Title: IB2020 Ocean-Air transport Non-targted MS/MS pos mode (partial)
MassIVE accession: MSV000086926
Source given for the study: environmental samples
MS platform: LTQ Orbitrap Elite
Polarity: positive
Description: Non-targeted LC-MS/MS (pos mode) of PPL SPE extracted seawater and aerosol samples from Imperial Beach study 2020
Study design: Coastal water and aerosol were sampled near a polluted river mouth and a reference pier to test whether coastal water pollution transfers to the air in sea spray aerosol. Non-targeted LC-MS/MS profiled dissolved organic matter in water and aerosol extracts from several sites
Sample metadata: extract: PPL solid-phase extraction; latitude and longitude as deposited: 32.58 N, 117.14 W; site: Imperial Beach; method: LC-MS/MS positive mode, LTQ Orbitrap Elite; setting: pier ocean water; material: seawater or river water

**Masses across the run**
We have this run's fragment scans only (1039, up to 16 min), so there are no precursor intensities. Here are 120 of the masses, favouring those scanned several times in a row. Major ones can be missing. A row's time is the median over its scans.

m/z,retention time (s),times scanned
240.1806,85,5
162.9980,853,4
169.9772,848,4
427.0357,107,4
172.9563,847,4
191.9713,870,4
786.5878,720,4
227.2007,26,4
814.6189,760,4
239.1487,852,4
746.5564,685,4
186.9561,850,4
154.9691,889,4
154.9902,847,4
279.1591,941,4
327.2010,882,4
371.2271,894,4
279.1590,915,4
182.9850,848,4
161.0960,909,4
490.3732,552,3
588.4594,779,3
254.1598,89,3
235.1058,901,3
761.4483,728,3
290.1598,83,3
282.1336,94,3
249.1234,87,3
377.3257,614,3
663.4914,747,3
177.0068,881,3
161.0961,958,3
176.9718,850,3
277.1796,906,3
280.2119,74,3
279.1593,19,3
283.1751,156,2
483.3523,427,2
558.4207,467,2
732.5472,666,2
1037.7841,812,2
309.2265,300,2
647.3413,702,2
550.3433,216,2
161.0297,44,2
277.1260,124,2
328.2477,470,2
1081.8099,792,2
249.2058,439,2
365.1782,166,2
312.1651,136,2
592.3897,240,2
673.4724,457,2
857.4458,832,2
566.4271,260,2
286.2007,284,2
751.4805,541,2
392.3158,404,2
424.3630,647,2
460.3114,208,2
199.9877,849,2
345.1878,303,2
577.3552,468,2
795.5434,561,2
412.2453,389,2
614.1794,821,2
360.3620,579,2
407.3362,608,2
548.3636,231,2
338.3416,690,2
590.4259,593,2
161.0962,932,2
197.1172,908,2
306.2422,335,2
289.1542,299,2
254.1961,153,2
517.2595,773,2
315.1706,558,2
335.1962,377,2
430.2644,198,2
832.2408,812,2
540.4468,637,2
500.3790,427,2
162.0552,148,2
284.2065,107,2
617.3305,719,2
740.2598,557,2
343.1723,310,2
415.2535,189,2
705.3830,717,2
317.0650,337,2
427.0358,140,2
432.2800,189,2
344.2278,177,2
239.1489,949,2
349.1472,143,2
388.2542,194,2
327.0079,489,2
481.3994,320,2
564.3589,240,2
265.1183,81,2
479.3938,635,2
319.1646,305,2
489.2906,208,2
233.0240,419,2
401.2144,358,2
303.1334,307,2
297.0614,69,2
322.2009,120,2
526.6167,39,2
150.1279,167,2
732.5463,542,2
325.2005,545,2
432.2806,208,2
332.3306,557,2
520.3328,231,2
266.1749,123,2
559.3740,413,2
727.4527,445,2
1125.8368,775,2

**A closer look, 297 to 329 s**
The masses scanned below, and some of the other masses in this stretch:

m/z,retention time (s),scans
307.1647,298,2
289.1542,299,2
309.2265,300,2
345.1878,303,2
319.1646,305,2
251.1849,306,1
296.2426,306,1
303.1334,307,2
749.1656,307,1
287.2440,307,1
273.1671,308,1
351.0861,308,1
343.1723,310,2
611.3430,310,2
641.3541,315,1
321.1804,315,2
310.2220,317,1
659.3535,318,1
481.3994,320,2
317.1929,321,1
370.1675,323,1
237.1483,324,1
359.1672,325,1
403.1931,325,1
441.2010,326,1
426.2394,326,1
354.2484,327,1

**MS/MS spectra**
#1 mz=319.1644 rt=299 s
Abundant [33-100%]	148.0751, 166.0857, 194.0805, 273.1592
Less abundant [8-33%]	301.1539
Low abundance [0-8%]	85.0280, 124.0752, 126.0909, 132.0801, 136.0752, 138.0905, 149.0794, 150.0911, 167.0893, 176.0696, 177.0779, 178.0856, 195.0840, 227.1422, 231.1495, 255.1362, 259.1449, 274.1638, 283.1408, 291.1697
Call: C17H23N2O4+; most likely C17H22N2O4 as [M+H]+. No structure assigned. Confidence 0.94.
Annotated peaks:
148.0751 C9H10NO+ (C8H13NO3 lost)
166.0857 C9H12NO2+ (C8H11NO2 lost)
194.0805 C10H12NO3+ (C7H11NO lost)
273.1592 C16H21N2O2+ (CH2O2 lost)
291.1697 C16H23N2O3+ (CO lost)
301.1539 C17H21N2O3+ (H2O lost)

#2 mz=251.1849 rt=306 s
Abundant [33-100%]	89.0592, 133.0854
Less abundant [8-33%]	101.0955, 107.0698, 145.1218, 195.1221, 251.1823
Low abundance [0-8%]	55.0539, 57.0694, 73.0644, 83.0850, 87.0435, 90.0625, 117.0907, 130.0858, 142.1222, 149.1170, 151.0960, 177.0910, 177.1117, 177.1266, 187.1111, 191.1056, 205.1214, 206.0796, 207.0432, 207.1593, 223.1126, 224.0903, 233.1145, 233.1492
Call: Putatively Tetraethyleneglycol monobutyl ether (C12H26O5, [M+H]+): CCCCOCCOCCOCCOCCO.
Annotated peaks:
55.0539 C4H7+
57.0694 C4H9+ (C8H18O5 lost)
73.0644 C4H9O+ (C8H18O4 lost)
83.0850 C6H11+
87.0435 C4H7O2+
89.0592 C4H9O2+ (C8H18O3 lost)
101.0955 C6H13O+ (C6H14O4 lost)
107.0698 C4H11O3+ (C8H16O2 lost)
117.0907 C6H13O2+ (C6H14O3 lost)
133.0854 C6H13O3+ (C6H14O2 lost)
145.1218 C8H17O2+ (C4H10O3 lost)
151.0960 C6H15O4+ (C6H12O lost)
177.1117 C8H17O4+ (C4H10O lost)
195.1221 C8H19O5+ (C4H8 lost)
251.1823 C12H27O5+ (precursor)

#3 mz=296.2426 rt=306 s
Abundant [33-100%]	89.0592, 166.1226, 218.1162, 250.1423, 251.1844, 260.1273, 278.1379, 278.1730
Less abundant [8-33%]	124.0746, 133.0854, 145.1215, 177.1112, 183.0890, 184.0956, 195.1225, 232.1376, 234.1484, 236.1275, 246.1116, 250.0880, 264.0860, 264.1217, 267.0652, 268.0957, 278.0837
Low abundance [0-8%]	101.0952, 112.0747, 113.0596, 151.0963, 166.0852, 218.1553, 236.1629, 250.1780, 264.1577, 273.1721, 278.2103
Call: Composition C14H34NO5+; not identified further. This scan alone may not settle the call.

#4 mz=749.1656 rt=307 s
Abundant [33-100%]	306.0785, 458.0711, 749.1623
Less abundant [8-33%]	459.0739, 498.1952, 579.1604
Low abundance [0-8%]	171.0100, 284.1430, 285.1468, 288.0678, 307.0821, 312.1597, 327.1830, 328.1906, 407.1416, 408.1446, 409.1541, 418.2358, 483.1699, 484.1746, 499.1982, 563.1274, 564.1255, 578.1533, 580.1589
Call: Composition C37H37N2O9S3+; not identified further. Confidence 1.00.
Annotated peaks:
171.0100 C7H7O3S+
288.0678 C15H14NO3S+
306.0785 C15H16NO4S+
458.0711 C22H20NO6S2+
498.1952 C30H30N2O3S+•
579.1604 C30H31N2O6S2+ (C7H6O3S lost)
749.1623 C37H37N2O9S3+ (precursor)

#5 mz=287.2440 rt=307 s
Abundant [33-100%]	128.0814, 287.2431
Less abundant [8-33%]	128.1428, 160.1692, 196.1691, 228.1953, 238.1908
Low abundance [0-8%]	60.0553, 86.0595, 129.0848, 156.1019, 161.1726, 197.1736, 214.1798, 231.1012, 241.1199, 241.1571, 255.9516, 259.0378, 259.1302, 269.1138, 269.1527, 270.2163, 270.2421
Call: C14H31N4O2+; most likely C14H30N4O2 as [M+H]+. No structure assigned. Confidence 0.95.
Annotated peaks:
128.0814 C5H10N3O+ (C9H21NO lost)
128.1428 C8H18N+ (C6H13N3O2 lost)
160.1692 C9H22NO+ (C5H9N3O lost)
196.1691 C12H22NO+ (C2H9N3O lost)
228.1953 C13H26NO2+ (CH5N3 lost)
238.1908 C13H24N3O+
287.2431 C14H31N4O2+ (precursor)

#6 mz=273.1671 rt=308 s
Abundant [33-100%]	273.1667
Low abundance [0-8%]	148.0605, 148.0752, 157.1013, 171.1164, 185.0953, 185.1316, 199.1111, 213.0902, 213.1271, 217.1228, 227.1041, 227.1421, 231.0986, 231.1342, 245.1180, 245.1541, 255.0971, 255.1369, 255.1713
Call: Appears at about the same time as scan 2, and together they fit one molecule, C12H26O5, as [M+H]+ there and [M+Na]+ here. So this ion is probably C12H26NaO5+.

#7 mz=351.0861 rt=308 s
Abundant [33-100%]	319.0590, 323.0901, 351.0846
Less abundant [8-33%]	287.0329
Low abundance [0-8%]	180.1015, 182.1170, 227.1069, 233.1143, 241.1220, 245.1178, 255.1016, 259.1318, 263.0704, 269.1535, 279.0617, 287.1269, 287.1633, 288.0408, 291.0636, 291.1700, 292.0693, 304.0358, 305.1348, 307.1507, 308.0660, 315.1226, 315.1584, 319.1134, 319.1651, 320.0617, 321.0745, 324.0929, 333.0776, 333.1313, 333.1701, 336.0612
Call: Composition C20H15O6+; not identified further. Confidence 0.99.
Annotated peaks:
291.0636 C18H11O4+ (C2H4O2 lost)
319.0590 C19H11O5+ (CH4O lost)
323.0901 C19H15O5+ (CO lost)
351.0846 C20H15O6+ (precursor)

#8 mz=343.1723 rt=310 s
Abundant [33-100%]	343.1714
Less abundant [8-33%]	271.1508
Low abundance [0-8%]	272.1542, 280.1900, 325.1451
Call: C15H28NaO7+; most likely C15H28O7 as [M+Na]+. No structure assigned. Confidence 0.78.
Candidates for C15H28O7 [M+Na]+, with the chance of each:
C=CC(=O)OCCOCCOCCOCCOCCOCC, p=0.10
C=CC(=O)OC(C)COCC(COCC(C)O)OCC(C)O, p=0.10
C=CC(=O)OCC(O)COCCCCCCOCC(O)CO, p=0.05
C=CC(=O)OCCOCC(COCCOC)COCCOC, p=0.03
not listed, p=0.72
Annotated peaks:
271.1508 C12H24NaO5+ (C3H4O2 lost)
343.1714 C15H28NaO7+ (precursor)

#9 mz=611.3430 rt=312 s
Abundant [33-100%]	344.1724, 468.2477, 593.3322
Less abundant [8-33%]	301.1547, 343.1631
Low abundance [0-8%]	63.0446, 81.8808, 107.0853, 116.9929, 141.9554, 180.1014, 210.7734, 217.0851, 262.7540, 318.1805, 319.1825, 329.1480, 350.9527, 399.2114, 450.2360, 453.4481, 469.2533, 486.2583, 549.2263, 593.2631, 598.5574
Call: C33H47N4O7+; most likely C33H46N4O7 as [M+H]+. No structure assigned. Confidence 0.92. Class: Tetrapyrroles and derivatives.
Annotated peaks:
180.1014 C10H14NO2+
318.1805 C17H24N3O3+
329.1480 C18H21N2O4+
343.1631 C19H23N2O4+
344.1724 C19H24N2O4+•
468.2477 C26H34N3O5+ (C7H13NO2 lost)
593.3322 C33H45N4O6+ (H2O lost)

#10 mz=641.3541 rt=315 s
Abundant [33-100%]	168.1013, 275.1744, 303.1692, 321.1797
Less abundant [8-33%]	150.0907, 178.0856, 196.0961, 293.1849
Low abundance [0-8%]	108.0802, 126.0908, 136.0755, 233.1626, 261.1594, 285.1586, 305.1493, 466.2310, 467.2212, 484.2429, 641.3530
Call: Composition C34H49N4O8+; not identified further. This ion alone may not settle the call. Confidence 0.92.
Annotated peaks:
126.0908 C7H12NO+
150.0907 C9H12NO+
168.1013 C9H14NO2+
178.0856 C10H12NO2+
196.0961 C10H14NO3+
275.1744 C16H23N2O2+
293.1849 C16H25N2O3+
303.1692 C17H23N2O3+
321.1797 C17H25N2O4+
641.3530 C34H49N4O8+ (precursor)

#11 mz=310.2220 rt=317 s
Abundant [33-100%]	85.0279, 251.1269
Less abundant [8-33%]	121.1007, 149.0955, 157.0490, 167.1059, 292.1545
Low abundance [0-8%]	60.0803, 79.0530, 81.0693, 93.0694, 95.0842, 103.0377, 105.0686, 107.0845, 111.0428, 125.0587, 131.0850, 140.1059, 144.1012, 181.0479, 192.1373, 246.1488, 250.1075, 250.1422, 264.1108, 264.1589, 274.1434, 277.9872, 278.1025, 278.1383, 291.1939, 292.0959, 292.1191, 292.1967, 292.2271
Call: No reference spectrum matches. No confident formula. By mass alone: 93.0694 C7H9+, 85.0279 C4H5O2+.

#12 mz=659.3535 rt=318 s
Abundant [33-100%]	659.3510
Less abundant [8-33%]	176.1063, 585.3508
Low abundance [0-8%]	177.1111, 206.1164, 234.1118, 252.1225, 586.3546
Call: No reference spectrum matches. Formula candidates: C36H55N2O5S2+ 0.19. Precursor loses C2H2O3 to 585.3508.

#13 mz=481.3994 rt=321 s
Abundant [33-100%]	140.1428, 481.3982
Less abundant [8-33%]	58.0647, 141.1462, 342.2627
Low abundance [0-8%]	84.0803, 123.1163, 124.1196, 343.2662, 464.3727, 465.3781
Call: C28H53N2O4+; most likely C28H52N2O4 as [M+H]+. No structure assigned. Confidence 0.99. Class: Fatty Acyls.
Annotated peaks:
58.0647 C3H8N+
123.1163 C9H15+
140.1428 C9H18N+
342.2627 C19H36NO4+ (C9H17N lost)
481.3982 C28H53N2O4+ (precursor)

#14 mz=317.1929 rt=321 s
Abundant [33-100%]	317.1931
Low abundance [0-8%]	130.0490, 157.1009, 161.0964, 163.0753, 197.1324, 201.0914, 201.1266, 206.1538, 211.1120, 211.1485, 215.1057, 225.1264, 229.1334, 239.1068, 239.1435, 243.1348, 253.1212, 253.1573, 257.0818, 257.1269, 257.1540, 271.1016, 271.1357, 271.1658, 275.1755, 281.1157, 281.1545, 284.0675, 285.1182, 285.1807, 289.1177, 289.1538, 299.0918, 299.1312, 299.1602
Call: Probably not a sample metabolite as such: calcium adduct ion, CaC14H33N2OS+. Confidence 0.54.

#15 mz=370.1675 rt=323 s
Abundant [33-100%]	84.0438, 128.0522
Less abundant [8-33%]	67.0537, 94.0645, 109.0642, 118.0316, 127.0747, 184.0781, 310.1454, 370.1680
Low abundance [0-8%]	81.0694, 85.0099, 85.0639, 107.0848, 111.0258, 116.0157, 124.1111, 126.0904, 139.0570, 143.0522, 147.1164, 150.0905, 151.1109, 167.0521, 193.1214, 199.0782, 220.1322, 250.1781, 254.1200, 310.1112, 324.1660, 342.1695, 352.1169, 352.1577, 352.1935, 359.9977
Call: C18H28NO5S+; most likely C18H27NO5S as [M+H]+. No structure assigned. Confidence 0.84.
Annotated peaks:
67.0537 C5H7+
84.0438 C4H6NO+
94.0645 C6H8N+
109.0642 C7H9O+
116.0157 C4H6NOS+
118.0316 C4H8NOS+
127.0747 C7H11O2+
128.0522 C6H10NS+
167.0521 C9H11OS+
184.0781 C9H14NOS+ (C9H14O4 lost)
220.1322 C13H18NO2+ (C5H10O3S lost)
254.1200 C13H20NO2S+ (C5H8O3 lost)
310.1454 C16H24NO3S+ (C2H4O2 lost)
370.1680 C18H28NO5S+ (precursor)

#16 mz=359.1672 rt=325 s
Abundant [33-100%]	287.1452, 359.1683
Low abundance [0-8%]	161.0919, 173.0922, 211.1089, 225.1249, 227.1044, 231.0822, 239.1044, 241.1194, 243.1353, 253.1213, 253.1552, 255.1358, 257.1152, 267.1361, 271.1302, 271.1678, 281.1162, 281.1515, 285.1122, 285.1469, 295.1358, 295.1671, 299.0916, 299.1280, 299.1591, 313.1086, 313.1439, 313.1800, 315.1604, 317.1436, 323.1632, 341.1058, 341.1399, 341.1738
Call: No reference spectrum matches. Formula candidates: C21H27O3S+ 0.19.

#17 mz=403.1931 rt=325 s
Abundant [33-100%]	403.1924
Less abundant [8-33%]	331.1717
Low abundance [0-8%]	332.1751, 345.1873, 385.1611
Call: C17H32NaO9+; most likely C17H32O9 as [M+Na]+. No structure assigned. Confidence 0.83.
Candidates for C17H32O9 [M+Na]+, with the chance of each:
C=CCOCCOCCOCCOCCOCCOCCOCC(=O)O, p=0.21
C=COCCOCCOCCOCCOCCOCCOCCC(=O)O, p=0.13
C=CC(=O)OCCOCCOCCOCCOCCOCCOCCO, p=0.04
not listed, p=0.62
Annotated peaks:
331.1717 C14H28NaO7+ (C3H4O2 lost)
345.1873 C15H30NaO7+ (C2H2O2 lost)
403.1924 C17H32NaO9+ (precursor)

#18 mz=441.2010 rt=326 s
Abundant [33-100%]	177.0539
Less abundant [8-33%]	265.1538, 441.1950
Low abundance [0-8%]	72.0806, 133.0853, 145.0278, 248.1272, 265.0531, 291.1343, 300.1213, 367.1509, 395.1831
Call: Level 3: C24H28N2O6 | [M+H]+ | Diferuloyl putrescine or isomer | COc1cc(C=CC(=O)NCCCCNC(=O)C=Cc2ccc(O)c(OC)c2)ccc1O.
Annotated peaks:
145.0278 C9H5O2+
177.0539 C10H9O3+
248.1272 C14H18NO3+ (C10H11NO3 lost)
265.1538 C14H21N2O3+ (C10H8O3 lost)
441.1950 C24H29N2O6+ (precursor)

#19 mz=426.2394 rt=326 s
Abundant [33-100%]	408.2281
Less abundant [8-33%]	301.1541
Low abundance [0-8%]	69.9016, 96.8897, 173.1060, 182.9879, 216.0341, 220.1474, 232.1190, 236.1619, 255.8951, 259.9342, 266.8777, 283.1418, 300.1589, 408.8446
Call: C23H37ClNO4+; most likely C23H36ClNO4 as [M+H]+. No structure assigned. This scan alone may not settle the call. Confidence 0.75.
Candidates for C23H36ClNO4 [M+H]+, with the chance of each:
CC(=CCC1CCCC2(CCCC2C(C)C=CC(O)C=C(Cl)CCO)N1)C(=O)O, p=0.32
not listed, p=0.68
Annotated peaks:
408.2281 C23H35ClNO3+ (H2O lost)

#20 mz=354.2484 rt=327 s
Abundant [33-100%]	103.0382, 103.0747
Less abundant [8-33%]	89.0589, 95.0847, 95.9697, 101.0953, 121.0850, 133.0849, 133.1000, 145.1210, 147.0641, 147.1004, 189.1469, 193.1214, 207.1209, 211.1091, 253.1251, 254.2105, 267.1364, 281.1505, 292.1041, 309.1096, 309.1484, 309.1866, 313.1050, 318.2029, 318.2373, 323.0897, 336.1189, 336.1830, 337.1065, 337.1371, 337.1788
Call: C16H36NO7+; most likely C16H32O7 as [M+NH4]+. No structure assigned. Confidence 0.87.
Annotated peaks:
89.0589 C4H9O2+
95.0847 C7H11+
101.0953 C6H13O+
103.0382 C4H7O3+
103.0747 C5H11O2+
121.0850 C5H13O3+
133.0849 C6H13O3+
133.1000 C10H13+
145.1210 C8H17O2+
147.0641 C6H11O4+
147.1004 C7H15O3+
189.1469 C10H21O3+ (C6H15NO4 lost)
193.1214 C12H17O2+
207.1209 C9H19O5+ (C7H17NO2 lost)
254.2105 C15H28NO2+

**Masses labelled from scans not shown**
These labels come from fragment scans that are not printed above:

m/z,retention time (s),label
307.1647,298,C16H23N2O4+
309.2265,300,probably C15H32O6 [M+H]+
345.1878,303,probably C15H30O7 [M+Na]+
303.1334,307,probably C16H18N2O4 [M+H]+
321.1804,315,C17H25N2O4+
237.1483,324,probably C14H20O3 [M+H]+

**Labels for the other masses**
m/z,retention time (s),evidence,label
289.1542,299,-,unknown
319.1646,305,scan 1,probably C17H22N2O4 [M+H]+
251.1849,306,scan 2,"putatively Tetraethyleneglycol monobutyl ether, C12H26O5 [M+H]+, usually a lab contaminant"
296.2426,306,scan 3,probably C14H34NO5+
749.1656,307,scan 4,C37H37N2O9S3+
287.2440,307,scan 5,probably C14H30N4O2 [M+H]+
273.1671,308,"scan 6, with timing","probably [M+Na]+ of the molecule that gives 251.1849 (putatively Tetraethyleneglycol monobutyl ether), usually a lab contaminant"
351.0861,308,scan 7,C20H15O6+
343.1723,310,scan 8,probably C15H28O7 [M+Na]+
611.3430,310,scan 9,probably C33H46N4O7 [M+H]+
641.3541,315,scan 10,probably C34H49N4O8+
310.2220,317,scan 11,unknown
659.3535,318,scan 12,unknown
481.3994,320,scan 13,probably C28H52N2O4 [M+H]+
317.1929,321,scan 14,probably a calcium adduct ion
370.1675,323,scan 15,probably C18H27NO5S [M+H]+
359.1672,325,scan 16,unknown
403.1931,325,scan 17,probably C17H32O9 [M+Na]+
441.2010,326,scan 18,"tentatively Diferuloyl putrescine or an isomer, C24H28N2O6 [M+H]+"
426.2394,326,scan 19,probably C23H36ClNO4 [M+H]+
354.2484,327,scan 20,probably C16H32O7 [M+NH4]+

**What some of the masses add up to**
- At 306 s, 2 masses probably come from one molecule, putatively Tetraethyleneglycol monobutyl ether (C12H26O5), usually a lab contaminant: 251.1849 [M+H]+ and 273.1671 [M+Na]+.